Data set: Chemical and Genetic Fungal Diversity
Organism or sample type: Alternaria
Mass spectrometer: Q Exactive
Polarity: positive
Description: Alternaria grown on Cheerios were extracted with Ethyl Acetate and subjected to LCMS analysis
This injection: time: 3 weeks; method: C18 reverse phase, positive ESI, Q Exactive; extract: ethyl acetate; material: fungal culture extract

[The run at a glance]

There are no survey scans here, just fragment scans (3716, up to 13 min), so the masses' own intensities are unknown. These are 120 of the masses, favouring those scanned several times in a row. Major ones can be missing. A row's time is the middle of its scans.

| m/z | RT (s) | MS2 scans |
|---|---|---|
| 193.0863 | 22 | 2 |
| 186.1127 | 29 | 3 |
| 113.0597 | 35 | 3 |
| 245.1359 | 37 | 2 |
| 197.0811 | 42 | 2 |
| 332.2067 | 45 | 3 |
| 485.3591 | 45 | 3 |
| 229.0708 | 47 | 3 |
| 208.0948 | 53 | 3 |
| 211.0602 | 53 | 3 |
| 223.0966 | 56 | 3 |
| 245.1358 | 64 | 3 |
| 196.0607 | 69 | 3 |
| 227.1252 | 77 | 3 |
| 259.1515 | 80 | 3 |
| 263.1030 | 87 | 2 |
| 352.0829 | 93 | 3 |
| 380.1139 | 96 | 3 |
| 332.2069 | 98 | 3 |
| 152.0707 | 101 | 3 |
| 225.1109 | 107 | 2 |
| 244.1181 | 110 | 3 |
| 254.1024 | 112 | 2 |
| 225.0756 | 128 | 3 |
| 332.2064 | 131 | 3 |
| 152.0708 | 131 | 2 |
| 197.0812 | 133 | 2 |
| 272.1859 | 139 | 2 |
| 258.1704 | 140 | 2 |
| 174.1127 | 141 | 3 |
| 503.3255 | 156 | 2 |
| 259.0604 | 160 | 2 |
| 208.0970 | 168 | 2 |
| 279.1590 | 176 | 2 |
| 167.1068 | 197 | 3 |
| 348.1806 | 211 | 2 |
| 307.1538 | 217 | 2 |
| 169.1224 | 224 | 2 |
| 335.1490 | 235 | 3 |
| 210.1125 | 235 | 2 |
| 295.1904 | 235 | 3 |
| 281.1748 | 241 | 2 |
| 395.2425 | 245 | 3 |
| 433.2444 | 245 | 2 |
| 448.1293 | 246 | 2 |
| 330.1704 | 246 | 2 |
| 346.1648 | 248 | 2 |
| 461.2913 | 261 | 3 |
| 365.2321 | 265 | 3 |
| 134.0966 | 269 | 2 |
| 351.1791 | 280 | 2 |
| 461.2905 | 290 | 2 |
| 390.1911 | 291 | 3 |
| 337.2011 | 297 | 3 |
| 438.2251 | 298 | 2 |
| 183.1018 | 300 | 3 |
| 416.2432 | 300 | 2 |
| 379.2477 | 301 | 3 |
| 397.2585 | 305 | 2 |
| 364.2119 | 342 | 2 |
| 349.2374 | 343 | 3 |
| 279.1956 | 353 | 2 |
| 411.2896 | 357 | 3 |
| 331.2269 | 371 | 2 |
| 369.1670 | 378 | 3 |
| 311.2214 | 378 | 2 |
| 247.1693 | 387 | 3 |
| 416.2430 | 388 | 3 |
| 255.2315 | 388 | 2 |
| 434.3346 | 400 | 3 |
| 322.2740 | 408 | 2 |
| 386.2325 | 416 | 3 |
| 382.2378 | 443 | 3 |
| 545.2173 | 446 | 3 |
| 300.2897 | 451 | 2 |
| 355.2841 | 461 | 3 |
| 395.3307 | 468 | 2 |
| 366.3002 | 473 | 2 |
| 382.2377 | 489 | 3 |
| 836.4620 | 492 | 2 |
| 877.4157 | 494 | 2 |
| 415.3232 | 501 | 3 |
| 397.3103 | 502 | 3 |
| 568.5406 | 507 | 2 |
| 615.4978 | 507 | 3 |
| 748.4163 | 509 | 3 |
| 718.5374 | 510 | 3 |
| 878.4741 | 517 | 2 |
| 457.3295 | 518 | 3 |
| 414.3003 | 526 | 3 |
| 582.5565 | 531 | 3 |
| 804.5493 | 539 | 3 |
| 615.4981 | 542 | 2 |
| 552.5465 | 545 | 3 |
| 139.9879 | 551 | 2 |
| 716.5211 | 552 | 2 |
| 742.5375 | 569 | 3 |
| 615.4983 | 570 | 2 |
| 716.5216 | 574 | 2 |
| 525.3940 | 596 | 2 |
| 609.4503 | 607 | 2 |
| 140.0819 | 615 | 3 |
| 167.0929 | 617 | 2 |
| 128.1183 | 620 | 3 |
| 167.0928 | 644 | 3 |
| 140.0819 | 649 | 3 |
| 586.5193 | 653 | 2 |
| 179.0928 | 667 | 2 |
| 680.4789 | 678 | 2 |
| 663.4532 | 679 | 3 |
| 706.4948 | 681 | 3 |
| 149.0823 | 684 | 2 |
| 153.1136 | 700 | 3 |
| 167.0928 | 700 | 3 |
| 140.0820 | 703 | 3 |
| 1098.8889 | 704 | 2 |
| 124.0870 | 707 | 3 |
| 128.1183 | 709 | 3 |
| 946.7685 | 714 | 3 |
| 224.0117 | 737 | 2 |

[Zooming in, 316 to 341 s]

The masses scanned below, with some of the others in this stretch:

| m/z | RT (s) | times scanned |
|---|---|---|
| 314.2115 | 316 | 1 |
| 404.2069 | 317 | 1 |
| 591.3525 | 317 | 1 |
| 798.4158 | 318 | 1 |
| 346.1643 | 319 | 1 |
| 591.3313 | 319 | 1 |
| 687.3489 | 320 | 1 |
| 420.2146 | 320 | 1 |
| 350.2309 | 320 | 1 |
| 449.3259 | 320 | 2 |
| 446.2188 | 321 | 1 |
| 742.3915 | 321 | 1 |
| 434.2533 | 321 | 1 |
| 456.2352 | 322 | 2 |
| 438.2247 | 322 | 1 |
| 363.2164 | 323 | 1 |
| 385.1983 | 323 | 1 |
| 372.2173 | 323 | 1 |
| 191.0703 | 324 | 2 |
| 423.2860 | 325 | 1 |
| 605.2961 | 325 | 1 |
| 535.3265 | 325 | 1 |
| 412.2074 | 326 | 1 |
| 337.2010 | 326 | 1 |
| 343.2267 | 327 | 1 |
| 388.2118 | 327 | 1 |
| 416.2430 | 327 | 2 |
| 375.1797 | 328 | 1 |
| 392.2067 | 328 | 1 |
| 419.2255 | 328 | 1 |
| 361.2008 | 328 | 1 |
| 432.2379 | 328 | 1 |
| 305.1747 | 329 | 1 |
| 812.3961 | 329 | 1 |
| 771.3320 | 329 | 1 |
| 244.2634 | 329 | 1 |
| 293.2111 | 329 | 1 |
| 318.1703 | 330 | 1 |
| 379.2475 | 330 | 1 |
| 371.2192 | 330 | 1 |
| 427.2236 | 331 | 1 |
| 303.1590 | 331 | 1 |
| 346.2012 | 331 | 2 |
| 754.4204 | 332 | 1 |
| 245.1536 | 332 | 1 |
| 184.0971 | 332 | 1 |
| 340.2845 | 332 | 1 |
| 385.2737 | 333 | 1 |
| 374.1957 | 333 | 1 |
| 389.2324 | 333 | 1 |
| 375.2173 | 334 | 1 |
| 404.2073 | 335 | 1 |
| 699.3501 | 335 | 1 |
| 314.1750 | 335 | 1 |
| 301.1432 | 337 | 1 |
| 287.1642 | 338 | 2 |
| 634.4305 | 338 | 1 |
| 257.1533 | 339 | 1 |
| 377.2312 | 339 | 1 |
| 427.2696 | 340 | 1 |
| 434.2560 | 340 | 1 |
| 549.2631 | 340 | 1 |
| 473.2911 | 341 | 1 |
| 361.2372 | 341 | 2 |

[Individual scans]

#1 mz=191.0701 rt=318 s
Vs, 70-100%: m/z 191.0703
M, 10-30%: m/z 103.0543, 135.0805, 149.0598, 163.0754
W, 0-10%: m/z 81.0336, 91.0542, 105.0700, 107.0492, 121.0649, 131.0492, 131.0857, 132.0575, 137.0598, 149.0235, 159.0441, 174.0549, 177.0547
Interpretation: Composition C11H11O3+; not identified further. (p = 1.00).
Peak formulas, by exact mass:
- m/z 191.0703 C11H11O3+ precursor
- m/z 177.0547 C10H9O3+
- m/z 163.0754 C10H11O2+
- m/z 159.0441 C10H7O2+
- m/z 149.0598 C9H9O2+
- m/z 149.0235 C8H5O3+
- m/z 137.0598 C8H9O2+
- m/z 135.0805 C9H11O+
- m/z 132.0575 C9H8O+•
- m/z 131.0492 C9H7O+
- m/z 121.0649 C8H9O+
- m/z 107.0492 C7H7O+
- m/z 105.0700 C8H9+
- m/z 103.0543 C8H7+
- m/z 91.0542 C7H7+
- m/z 81.0336 C5H5O+

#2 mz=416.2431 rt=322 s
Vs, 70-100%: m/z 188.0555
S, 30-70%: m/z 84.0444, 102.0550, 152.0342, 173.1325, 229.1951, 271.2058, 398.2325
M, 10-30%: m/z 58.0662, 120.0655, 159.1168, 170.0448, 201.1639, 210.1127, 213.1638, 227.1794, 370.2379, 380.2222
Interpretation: Composition C24H34NO5+; not identified further. (p = 1.00).
Peak formulas, by exact mass:
- m/z 398.2325 C24H32NO4+
- m/z 380.2222 C24H30NO3+
- m/z 370.2379 C23H32NO3+
- m/z 271.2058 C19H27O+
- m/z 229.1951 C17H25+
- m/z 227.1794 C17H23+
- m/z 213.1638 C16H21+
- m/z 210.1127 C11H16NO3+
- m/z 201.1639 C15H21+
- m/z 188.0555 C7H10NO5+
- m/z 173.1325 C13H17+
- m/z 170.0448 C7H8NO4+
- m/z 159.1168 C12H15+
- m/z 152.0342 C7H6NO3+
- m/z 120.0655 C4H10NO3+
- m/z 102.0550 C4H8NO2+
- m/z 84.0444 C4H6NO+

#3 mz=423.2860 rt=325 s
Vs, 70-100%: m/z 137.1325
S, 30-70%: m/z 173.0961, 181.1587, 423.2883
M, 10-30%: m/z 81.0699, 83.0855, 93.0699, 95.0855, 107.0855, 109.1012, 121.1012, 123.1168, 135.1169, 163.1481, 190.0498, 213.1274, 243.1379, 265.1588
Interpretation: By mass alone: 163.1481 C12H19+, 137.1325 C10H17+, 135.1169 C10H15+, 123.1168 C9H15+, 109.1012 C8H13+, 107.0855 C8H11+, 95.0855 C7H11+, 93.0699 C7H9+, 83.0855 C6H11+, 81.0699 C6H9+. Candidate ion formulas, none certain: C23H39N2O5+, score 0.30.

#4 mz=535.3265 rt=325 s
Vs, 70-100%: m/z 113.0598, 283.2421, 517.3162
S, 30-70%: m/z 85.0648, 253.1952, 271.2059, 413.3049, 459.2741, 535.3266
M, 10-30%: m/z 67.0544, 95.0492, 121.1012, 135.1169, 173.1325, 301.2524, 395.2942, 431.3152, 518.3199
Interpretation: Composition C30H47O8+; not identified further. (p = 0.99). Class: Steroids and steroid derivatives.
Peak formulas, by exact mass:
- m/z 535.3266 C30H47O8+ precursor
- m/z 517.3162 C30H45O7+
- m/z 459.2741 C27H39O6+
- m/z 431.3152 C27H43O4+
- m/z 413.3049 C27H41O3+
- m/z 395.2942 C27H39O2+
- m/z 301.2524 C21H33O+
- m/z 283.2421 C21H31+
- m/z 271.2059 C19H27O+
- m/z 253.1952 C19H25+
- m/z 173.1325 C13H17+
- m/z 135.1169 C10H15+
- m/z 113.0598 C6H9O2+
- m/z 95.0492 C6H7O+
- m/z 85.0648 C5H9O+
- m/z 67.0544 C5H7+

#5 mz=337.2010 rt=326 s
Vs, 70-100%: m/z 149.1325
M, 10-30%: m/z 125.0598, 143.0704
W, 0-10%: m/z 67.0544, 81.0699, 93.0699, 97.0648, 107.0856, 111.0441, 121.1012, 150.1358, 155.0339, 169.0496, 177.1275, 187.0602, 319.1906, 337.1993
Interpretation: Best ion formula, uncertain: C19H29O5+. (p = 0.83).
Peak formulas, by exact mass:
- m/z 337.1993 C19H29O5+ precursor
- m/z 319.1906 C19H27O4+
- m/z 177.1275 C12H17O+
- m/z 155.0339 C7H7O4+
- m/z 149.1325 C11H17+
- m/z 143.0704 C7H11O3+
- m/z 125.0598 C7H9O2+
- m/z 111.0441 C6H7O2+
- m/z 107.0856 C8H11+
- m/z 97.0648 C6H9O+
- m/z 93.0699 C7H9+
- m/z 81.0699 C6H9+

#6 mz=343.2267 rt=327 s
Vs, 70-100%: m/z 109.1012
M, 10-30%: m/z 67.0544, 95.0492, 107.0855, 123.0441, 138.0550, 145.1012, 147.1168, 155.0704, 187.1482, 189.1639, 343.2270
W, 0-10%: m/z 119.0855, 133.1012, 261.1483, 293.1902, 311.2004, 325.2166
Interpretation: Composition C22H31O3+; not identified further. (p = 1.00). Class: Prenol lipids.
Peak formulas, by exact mass:
- m/z 343.2270 C22H31O3+ precursor
- m/z 325.2166 C22H29O2+
- m/z 311.2004 C21H27O2+
- m/z 293.1902 C21H25O+
- m/z 261.1483 C16H21O3+
- m/z 189.1639 C14H21+
- m/z 187.1482 C14H19+
- m/z 155.0704 C8H11O3+
- m/z 145.1012 C11H13+
- m/z 123.0441 C7H7O2+
- m/z 119.0855 C9H11+
- m/z 109.1012 C8H13+
- m/z 107.0855 C8H11+
- m/z 95.0492 C6H7O+
- m/z 67.0544 C5H7+

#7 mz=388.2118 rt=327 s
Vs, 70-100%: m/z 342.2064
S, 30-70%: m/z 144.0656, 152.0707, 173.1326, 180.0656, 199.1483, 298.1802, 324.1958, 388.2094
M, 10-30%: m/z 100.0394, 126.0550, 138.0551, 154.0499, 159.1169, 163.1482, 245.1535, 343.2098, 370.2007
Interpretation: Composition C22H30NO5+; not identified further. (p = 1.00).
Peak formulas, by exact mass:
- m/z 388.2094 C22H30NO5+ precursor
- m/z 370.2007 C22H28NO4+
- m/z 342.2064 C21H28NO3+
- m/z 324.1958 C21H26NO2+
- m/z 298.1802 C19H24NO2+
- m/z 245.1535 C16H21O2+
- m/z 199.1483 C15H19+
- m/z 180.0656 C9H10NO3+
- m/z 173.1326 C13H17+
- m/z 163.1482 C12H19+
- m/z 159.1169 C12H15+
- m/z 154.0499 C7H8NO3+
- m/z 152.0707 C8H10NO2+
- m/z 144.0656 C6H10NO3+
- m/z 138.0551 C7H8NO2+
- m/z 126.0550 C6H8NO2+
- m/z 100.0394 C4H6NO2+

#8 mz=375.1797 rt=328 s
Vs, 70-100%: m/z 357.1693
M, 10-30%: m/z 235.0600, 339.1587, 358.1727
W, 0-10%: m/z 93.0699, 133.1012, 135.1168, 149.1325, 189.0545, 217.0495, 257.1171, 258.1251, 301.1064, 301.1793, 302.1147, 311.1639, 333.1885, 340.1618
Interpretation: Composition C21H27O6+; not identified further. (p = 1.00).
Peak formulas, by exact mass:
- m/z 357.1693 C21H25O5+
- m/z 339.1587 C21H23O4+
- m/z 311.1639 C20H23O3+
- m/z 235.0600 C12H11O5+
- m/z 217.0495 C12H9O4+
- m/z 149.1325 C11H17+

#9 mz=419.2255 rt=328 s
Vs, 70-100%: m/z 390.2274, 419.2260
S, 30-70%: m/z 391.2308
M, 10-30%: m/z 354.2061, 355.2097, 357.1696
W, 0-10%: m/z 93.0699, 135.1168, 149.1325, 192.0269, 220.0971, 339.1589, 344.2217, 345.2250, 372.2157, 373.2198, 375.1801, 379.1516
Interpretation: Precursor loses CO to 391.2308, CH2O2 + H2O to 355.2097. By mass alone: 149.1325 C11H17+, 135.1168 C10H15+, 93.0699 C7H9+.

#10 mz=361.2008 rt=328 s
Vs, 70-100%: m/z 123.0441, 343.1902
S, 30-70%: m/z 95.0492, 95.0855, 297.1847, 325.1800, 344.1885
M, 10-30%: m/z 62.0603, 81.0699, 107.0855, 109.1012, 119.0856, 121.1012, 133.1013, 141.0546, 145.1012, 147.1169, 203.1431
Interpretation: Composition C21H29O5+; not identified further. (p = 1.00). Class: Prenol lipids.
Peak formulas, by exact mass:
- m/z 343.1902 C21H27O4+
- m/z 325.1800 C21H25O3+
- m/z 297.1847 C20H25O2+
- m/z 203.1431 C14H19O+
- m/z 145.1012 C11H13+
- m/z 141.0546 C7H9O3+
- m/z 123.0441 C7H7O2+
- m/z 119.0856 C9H11+
- m/z 109.1012 C8H13+
- m/z 107.0855 C8H11+
- m/z 95.0855 C7H11+
- m/z 95.0492 C6H7O+
- m/z 81.0699 C6H9+

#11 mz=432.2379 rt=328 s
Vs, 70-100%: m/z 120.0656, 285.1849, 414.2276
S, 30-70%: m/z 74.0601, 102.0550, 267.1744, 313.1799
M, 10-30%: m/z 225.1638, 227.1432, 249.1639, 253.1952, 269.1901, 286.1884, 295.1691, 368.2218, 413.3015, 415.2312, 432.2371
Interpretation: Composition C24H34NO6+; not identified further. (p = 1.00).
Peak formulas, by exact mass:
- m/z 432.2371 C24H34NO6+ precursor
- m/z 414.2276 C24H32NO5+
- m/z 368.2218 C23H30NO3+
- m/z 313.1799 C20H25O3+
- m/z 295.1691 C20H23O2+
- m/z 285.1849 C19H25O2+
- m/z 269.1901 C19H25O+
- m/z 267.1744 C19H23O+
- m/z 253.1952 C19H25+
- m/z 249.1639 C19H21+
- m/z 227.1432 C16H19O+
- m/z 225.1638 C17H21+
- m/z 120.0656 C4H10NO3+
- m/z 102.0550 C4H8NO2+
- m/z 74.0601 C3H8NO+

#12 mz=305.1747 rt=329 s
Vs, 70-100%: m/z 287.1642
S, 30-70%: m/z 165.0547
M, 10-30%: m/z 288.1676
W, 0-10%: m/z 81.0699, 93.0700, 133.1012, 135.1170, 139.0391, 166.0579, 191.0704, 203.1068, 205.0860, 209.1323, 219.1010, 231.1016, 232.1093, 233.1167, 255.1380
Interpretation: Likely formula C18H24O4 ([M+H]+, ion C18H25O4+). (p = 0.97).
Peak formulas, by exact mass:
- m/z 287.1642 C18H23O3+
- m/z 231.1016 C14H15O3+
- m/z 205.0860 C12H13O3+
- m/z 165.0547 C9H9O3+
- m/z 139.0391 C7H7O3+
Possible structures for C18H24O4 [M+H]+ (probability):
- solanapyrone E, COc1cc(C2C(C)C=CC3CCCCC32)oc(=O)c1CO 6%
- prosolanapyrone II, CC=CC=CCCCCC=Cc1cc(OC)c(CO)c(=O)o1 6%
- other 88%

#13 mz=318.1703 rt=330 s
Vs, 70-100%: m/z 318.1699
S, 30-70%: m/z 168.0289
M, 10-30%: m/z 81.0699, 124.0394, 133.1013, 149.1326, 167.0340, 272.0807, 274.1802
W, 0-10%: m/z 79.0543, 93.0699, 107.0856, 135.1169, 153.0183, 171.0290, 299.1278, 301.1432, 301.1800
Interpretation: Composition C18H24NO4+; not identified further. (p = 0.99).
Peak formulas, by exact mass:
- m/z 318.1699 C18H24NO4+ precursor
- m/z 301.1432 C18H21O4+
- m/z 274.1802 C17H24NO2+
- m/z 168.0289 C7H6NO4+
- m/z 167.0340 C8H7O4+
- m/z 153.0183 C7H5O4+
- m/z 149.1326 C11H17+
- m/z 135.1169 C10H15+
- m/z 124.0394 C6H6NO2+
- m/z 107.0856 C8H11+
- m/z 93.0699 C7H9+
- m/z 81.0699 C6H9+
- m/z 79.0543 C6H7+

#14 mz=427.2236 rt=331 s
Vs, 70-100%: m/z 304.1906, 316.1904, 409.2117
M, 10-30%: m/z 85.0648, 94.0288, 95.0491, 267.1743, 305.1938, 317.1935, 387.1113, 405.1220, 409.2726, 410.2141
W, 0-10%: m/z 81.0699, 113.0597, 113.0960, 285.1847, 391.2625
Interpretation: By mass alone: 113.0960 C7H13O+, 113.0597 C6H9O2+, 95.0491 C6H7O+, 94.0288 C5H4NO+, 85.0648 C5H9O+, 81.0699 C6H9+. Candidate ion formulas, none certain: C24H31N2O5+, score 0.47.

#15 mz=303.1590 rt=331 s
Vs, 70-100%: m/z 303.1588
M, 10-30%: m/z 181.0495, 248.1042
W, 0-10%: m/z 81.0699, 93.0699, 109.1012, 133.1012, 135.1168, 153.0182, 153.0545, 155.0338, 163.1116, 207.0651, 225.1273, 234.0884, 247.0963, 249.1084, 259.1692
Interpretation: Composition C18H23O4+; not identified further. (p = 0.99).
Peak formulas, by exact mass:
- m/z 303.1588 C18H23O4+ precursor
- m/z 259.1692 C17H23O2+
- m/z 248.1042 C14H16O4+•
- m/z 247.0963 C14H15O4+
- m/z 234.0884 C13H14O4+•
- m/z 225.1273 C16H17O+
- m/z 207.0651 C11H11O4+
- m/z 181.0495 C9H9O4+
- m/z 163.1116 C11H15O+
- m/z 155.0338 C7H7O4+
- m/z 153.0545 C8H9O3+
- m/z 153.0182 C7H5O4+
- m/z 135.1168 C10H15+
- m/z 109.1012 C8H13+
- m/z 93.0699 C7H9+
- m/z 81.0699 C6H9+

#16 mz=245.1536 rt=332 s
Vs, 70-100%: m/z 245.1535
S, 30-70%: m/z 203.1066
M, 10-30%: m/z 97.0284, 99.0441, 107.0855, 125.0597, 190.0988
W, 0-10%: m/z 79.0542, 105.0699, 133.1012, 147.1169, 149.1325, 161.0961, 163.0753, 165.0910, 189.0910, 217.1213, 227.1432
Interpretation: Composition C16H21O2+; not identified further. (p = 0.98).
Peak formulas, by exact mass:
- m/z 245.1535 C16H21O2+ precursor
- m/z 227.1432 C16H19O+
- m/z 203.1066 C13H15O2+
- m/z 190.0988 C12H14O2+•
- m/z 189.0910 C12H13O2+
- m/z 165.0910 C10H13O2+
- m/z 163.0753 C10H11O2+
- m/z 161.0961 C11H13O+
- m/z 149.1325 C11H17+
- m/z 125.0597 C7H9O2+
- m/z 107.0855 C8H11+
- m/z 105.0699 C8H9+
- m/z 99.0441 C5H7O2+
- m/z 97.0284 C5H5O2+
- m/z 79.0542 C6H7+

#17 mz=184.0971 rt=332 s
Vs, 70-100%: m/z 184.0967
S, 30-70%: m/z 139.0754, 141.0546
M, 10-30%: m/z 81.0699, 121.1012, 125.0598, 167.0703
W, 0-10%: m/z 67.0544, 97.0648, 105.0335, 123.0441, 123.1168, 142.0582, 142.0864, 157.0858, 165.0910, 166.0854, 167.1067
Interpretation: Likely formula C9H13NO3 ([M+H]+, ion C9H14NO3+). (p = 0.73).
Peak formulas, by exact mass:
- m/z 184.0967 C9H14NO3+ precursor
- m/z 167.0703 C9H11O3+
- m/z 166.0854 C9H12NO2+
- m/z 157.0858 C8H13O3+
- m/z 142.0864 C7H12NO2+
- m/z 141.0546 C7H9O3+
- m/z 139.0754 C8H11O2+
- m/z 125.0598 C7H9O2+
- m/z 123.0441 C7H7O2+
- m/z 105.0335 C7H5O+
- m/z 97.0648 C6H9O+
- m/z 81.0699 C6H9+
- m/z 67.0544 C5H7+

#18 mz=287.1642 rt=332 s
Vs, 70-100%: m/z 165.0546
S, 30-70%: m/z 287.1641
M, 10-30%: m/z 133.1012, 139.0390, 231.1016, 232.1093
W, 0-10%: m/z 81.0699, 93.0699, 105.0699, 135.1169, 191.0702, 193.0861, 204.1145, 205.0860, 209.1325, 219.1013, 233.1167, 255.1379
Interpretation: Composition C18H23O3+; not identified further. (p = 0.99).
Peak formulas, by exact mass:
- m/z 287.1641 C18H23O3+ precursor
- m/z 255.1379 C17H19O2+
- m/z 233.1167 C14H17O3+
- m/z 232.1093 C14H16O3+•
- m/z 231.1016 C14H15O3+
- m/z 219.1013 C13H15O3+
- m/z 209.1325 C16H17+
- m/z 205.0860 C12H13O3+
- m/z 193.0861 C11H13O3+
- m/z 191.0702 C11H11O3+
- m/z 165.0546 C9H9O3+
- m/z 139.0390 C7H7O3+
- m/z 135.1169 C10H15+
- m/z 105.0699 C8H9+
- m/z 93.0699 C7H9+
- m/z 81.0699 C6H9+

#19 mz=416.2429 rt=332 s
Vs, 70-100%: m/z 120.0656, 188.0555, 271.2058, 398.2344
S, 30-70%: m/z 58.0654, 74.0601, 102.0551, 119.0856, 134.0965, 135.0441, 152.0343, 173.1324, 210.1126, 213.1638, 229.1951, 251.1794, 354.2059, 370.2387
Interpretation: Composition C24H34NO5+; not identified further. (p = 0.99).
Peak formulas, by exact mass:
- m/z 370.2387 C23H32NO3+
- m/z 354.2059 C22H28NO3+
- m/z 271.2058 C19H27O+
- m/z 251.1794 C19H23+
- m/z 229.1951 C17H25+
- m/z 213.1638 C16H21+
- m/z 210.1126 C11H16NO3+
- m/z 188.0555 C7H10NO5+
- m/z 173.1324 C13H17+
- m/z 152.0343 C7H6NO3+
- m/z 135.0441 C8H7O2+
- m/z 134.0965 C9H12N+
- m/z 120.0656 C4H10NO3+
- m/z 119.0856 C9H11+
- m/z 102.0551 C4H8NO2+
- m/z 74.0601 C3H8NO+
- m/z 58.0654 C3H8N+

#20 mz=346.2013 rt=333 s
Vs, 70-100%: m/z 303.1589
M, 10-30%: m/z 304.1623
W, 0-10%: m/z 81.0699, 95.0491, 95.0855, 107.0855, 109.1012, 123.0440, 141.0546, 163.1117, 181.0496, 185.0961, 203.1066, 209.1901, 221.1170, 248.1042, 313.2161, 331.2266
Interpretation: Composition C20H28NO4+; not identified further. (p = 0.91).
Peak formulas, by exact mass:
- m/z 303.1589 C18H23O4+
- m/z 221.1170 C13H17O3+
- m/z 209.1901 C14H25O+
- m/z 181.0496 C9H9O4+
- m/z 163.1117 C11H15O+
- m/z 141.0546 C7H9O3+
- m/z 123.0440 C7H7O2+
- m/z 109.1012 C8H13+
- m/z 95.0855 C7H11+
- m/z 95.0491 C6H7O+
- m/z 81.0699 C6H9+

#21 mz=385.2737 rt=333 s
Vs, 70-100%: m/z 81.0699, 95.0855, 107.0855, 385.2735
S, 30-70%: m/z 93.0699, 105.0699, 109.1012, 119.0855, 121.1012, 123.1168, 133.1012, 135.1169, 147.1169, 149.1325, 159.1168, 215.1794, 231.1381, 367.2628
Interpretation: Putatively terpestacin (C25H38O4, [M+H-H2O]+): CC1=CCC2C(C(C)CO)=C(O)C(=O)C2(C)CC=C(C)CCC=C(C)CCC1O. Class: Organic oxygen compounds / Organooxygen compounds.
Peak formulas, by exact mass:
- m/z 385.2735 C25H37O3+ precursor
- m/z 367.2628 C25H35O2+
- m/z 231.1381 C15H19O2+
- m/z 215.1794 C16H23+
- m/z 159.1168 C12H15+
- m/z 149.1325 C11H17+
- m/z 135.1169 C10H15+
- m/z 123.1168 C9H15+
- m/z 119.0855 C9H11+
- m/z 109.1012 C8H13+
- m/z 107.0855 C8H11+
- m/z 105.0699 C8H9+
- m/z 95.0855 C7H11+
- m/z 93.0699 C7H9+
- m/z 81.0699 C6H9+

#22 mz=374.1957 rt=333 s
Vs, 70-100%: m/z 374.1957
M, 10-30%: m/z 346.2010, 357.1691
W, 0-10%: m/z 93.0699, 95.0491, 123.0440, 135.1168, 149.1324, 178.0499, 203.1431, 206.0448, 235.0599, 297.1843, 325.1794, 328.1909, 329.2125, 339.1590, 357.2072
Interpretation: Best ion formula, uncertain: C21H28NO5+. (p = 0.88).
Peak formulas, by exact mass:
- m/z 374.1957 C21H28NO5+ precursor
- m/z 357.1691 C21H25O5+
- m/z 346.2010 C20H28NO4+
- m/z 339.1590 C21H23O4+
- m/z 328.1909 C20H26NO3+
- m/z 297.1843 C20H25O2+
- m/z 235.0599 C12H11O5+
- m/z 206.0448 C10H8NO4+
- m/z 203.1431 C14H19O+
- m/z 178.0499 C9H8NO3+
- m/z 149.1324 C11H17+
- m/z 135.1168 C10H15+
- m/z 123.0440 C7H7O2+
- m/z 95.0491 C6H7O+
- m/z 93.0699 C7H9+

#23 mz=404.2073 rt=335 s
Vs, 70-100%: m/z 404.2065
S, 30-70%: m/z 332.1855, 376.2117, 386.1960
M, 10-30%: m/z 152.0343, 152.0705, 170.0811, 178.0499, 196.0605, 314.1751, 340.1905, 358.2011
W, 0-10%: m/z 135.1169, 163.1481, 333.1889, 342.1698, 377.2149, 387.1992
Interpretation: Likely formula C22H29NO6 ([M+H]+, ion C22H30NO6+). (p = 0.97).
Peak formulas, by exact mass:
- m/z 404.2065 C22H30NO6+ precursor
- m/z 386.1960 C22H28NO5+
- m/z 376.2117 C21H30NO5+
- m/z 358.2011 C21H28NO4+
- m/z 342.1698 C20H24NO4+
- m/z 340.1905 C21H26NO3+
- m/z 332.1855 C19H26NO4+
- m/z 314.1751 C19H24NO3+
- m/z 196.0605 C9H10NO4+
- m/z 178.0499 C9H8NO3+
- m/z 170.0811 C8H12NO3+
- m/z 163.1481 C12H19+
- m/z 152.0705 C8H10NO2+
- m/z 152.0343 C7H6NO3+
- m/z 135.1169 C10H15+

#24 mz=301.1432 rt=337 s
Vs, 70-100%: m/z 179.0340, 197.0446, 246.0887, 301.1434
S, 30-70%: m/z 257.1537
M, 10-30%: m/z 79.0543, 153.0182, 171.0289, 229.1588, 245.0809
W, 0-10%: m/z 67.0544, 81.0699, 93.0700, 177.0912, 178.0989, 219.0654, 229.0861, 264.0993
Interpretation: Best ion formula, uncertain: C18H21O4+. (p = 0.78).
Peak formulas, by exact mass:
- m/z 301.1434 C18H21O4+ precursor
- m/z 257.1537 C17H21O2+
- m/z 246.0887 C14H14O4+•
- m/z 245.0809 C14H13O4+
- m/z 229.1588 C16H21O+
- m/z 229.0861 C14H13O3+
- m/z 219.0654 C12H11O4+
- m/z 179.0340 C9H7O4+
- m/z 177.0912 C11H13O2+
- m/z 153.0182 C7H5O4+
- m/z 93.0700 C7H9+
- m/z 81.0699 C6H9+
- m/z 79.0543 C6H7+
- m/z 67.0544 C5H7+

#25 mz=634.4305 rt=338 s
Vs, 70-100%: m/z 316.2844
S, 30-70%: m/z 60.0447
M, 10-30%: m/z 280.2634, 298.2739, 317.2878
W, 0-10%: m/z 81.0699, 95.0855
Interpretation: Candidate ion formulas, none certain: C36H60NO8+, score 0.68. If C36H60NO8+: fragment formulas: 316.2844 C18H38NO3+, 298.2739 C18H36NO2+, 280.2634 C18H34NO+, 60.0447 C2H6NO+.

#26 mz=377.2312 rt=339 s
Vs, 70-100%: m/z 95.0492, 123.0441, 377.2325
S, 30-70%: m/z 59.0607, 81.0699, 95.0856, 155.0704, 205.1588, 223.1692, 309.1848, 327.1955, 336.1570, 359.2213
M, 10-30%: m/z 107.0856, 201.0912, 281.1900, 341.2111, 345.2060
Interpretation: Likely formula C22H32O5 ([M+H]+, ion C22H33O5+). (p = 0.89). Class: Prenol lipids.
Peak formulas, by exact mass:
- m/z 377.2325 C22H33O5+ precursor
- m/z 359.2213 C22H31O4+
- m/z 345.2060 C21H29O4+
- m/z 341.2111 C22H29O3+
- m/z 327.1955 C21H27O3+
- m/z 309.1848 C21H25O2+
- m/z 281.1900 C20H25O+
- m/z 223.1692 C14H23O2+
- m/z 205.1588 C14H21O+
- m/z 201.0912 C13H13O2+
- m/z 155.0704 C8H11O3+
- m/z 123.0441 C7H7O2+
- m/z 107.0856 C8H11+
- m/z 95.0856 C7H11+
- m/z 95.0492 C6H7O+
- m/z 81.0699 C6H9+

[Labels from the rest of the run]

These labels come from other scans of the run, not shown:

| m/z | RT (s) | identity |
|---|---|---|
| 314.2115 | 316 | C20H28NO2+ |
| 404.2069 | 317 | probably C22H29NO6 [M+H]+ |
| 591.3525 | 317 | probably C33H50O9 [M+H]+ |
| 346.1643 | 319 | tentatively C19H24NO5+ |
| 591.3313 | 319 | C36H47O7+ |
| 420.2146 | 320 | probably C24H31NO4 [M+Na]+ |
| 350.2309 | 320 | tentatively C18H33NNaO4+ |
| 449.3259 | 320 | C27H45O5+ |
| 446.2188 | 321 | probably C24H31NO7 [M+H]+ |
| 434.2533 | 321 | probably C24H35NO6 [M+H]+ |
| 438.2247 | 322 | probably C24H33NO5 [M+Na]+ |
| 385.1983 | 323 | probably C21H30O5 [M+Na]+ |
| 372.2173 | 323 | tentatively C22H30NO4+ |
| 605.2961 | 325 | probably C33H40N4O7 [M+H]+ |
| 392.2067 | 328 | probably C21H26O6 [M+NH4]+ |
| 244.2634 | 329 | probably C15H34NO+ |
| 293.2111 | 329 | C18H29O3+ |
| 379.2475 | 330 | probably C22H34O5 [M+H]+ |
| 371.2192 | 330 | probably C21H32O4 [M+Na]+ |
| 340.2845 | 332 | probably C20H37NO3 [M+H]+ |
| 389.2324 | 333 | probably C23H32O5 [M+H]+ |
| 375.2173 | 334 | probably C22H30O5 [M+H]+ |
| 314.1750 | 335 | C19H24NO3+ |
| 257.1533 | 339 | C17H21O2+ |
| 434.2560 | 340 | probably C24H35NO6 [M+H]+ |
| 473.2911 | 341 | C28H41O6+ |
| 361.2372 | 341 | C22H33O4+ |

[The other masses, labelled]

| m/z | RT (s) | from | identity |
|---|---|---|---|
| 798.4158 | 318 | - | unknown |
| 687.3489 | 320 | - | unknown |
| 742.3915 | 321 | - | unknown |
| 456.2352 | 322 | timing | probably [M+Na]+ of the molecule that gives 434.2533 (C24H35NO6) |
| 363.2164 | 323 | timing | probably [M+H]+ of the molecule that gives 385.1983 (C21H30O5) |
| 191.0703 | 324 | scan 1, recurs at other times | C11H11O3+ (perhaps background, or a peak's tail) |
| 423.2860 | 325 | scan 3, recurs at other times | unknown (perhaps background, or a peak's tail) |
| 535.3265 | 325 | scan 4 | C30H47O8+ |
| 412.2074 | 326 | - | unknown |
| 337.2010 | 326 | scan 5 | tentatively C19H29O5+ |
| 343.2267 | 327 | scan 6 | C22H31O3+ |
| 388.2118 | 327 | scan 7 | C22H30NO5+ |
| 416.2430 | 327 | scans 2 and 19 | C24H34NO5+ |
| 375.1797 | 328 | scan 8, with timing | probably [M+H]+ of the molecule that gives 392.2067 (C21H26O6) |
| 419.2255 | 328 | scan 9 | unknown |
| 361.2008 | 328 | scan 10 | C21H29O5+ |
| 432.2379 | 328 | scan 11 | C24H34NO6+ |
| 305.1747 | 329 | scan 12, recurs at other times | probably C18H24O4 [M+H]+ (perhaps background, or a peak's tail) |
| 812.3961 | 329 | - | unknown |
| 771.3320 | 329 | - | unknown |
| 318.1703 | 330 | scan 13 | C18H24NO4+ |
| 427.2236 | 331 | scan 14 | unknown |
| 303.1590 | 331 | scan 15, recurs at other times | C18H23O4+ (perhaps background, or a peak's tail) |
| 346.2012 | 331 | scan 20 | C20H28NO4+ |
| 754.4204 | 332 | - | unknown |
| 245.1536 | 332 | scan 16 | C16H21O2+ |
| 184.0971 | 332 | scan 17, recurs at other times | probably C9H13NO3 [M+H]+ (perhaps background, or a peak's tail) |
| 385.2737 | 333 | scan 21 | putatively terpestacin, C25H38O4 [M+H-H2O]+ |
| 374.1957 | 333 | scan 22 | tentatively C21H28NO5+ |
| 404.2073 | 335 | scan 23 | probably C22H29NO6 [M+H]+ |
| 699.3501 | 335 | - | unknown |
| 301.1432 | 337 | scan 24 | tentatively C18H21O4+ |
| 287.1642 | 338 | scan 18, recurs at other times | C18H23O3+ (perhaps background, or a peak's tail) |
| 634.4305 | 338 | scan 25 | unknown |
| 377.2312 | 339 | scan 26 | probably C22H32O5 [M+H]+ |
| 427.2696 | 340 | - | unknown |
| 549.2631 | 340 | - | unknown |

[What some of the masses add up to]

- At 321 s, 2 masses probably come from one molecule, C24H35NO6: 434.2533 [M+H]+ and 456.2352 [M+Na]+.
- At 323 s, 2 masses probably come from one molecule, C21H30O5: 385.1983 [M+Na]+ and 363.2164 [M+H]+.
- At 328 s, 2 masses probably come from one molecule, C21H26O6: 392.2067 [M+NH4]+ and 375.1797 [M+H]+.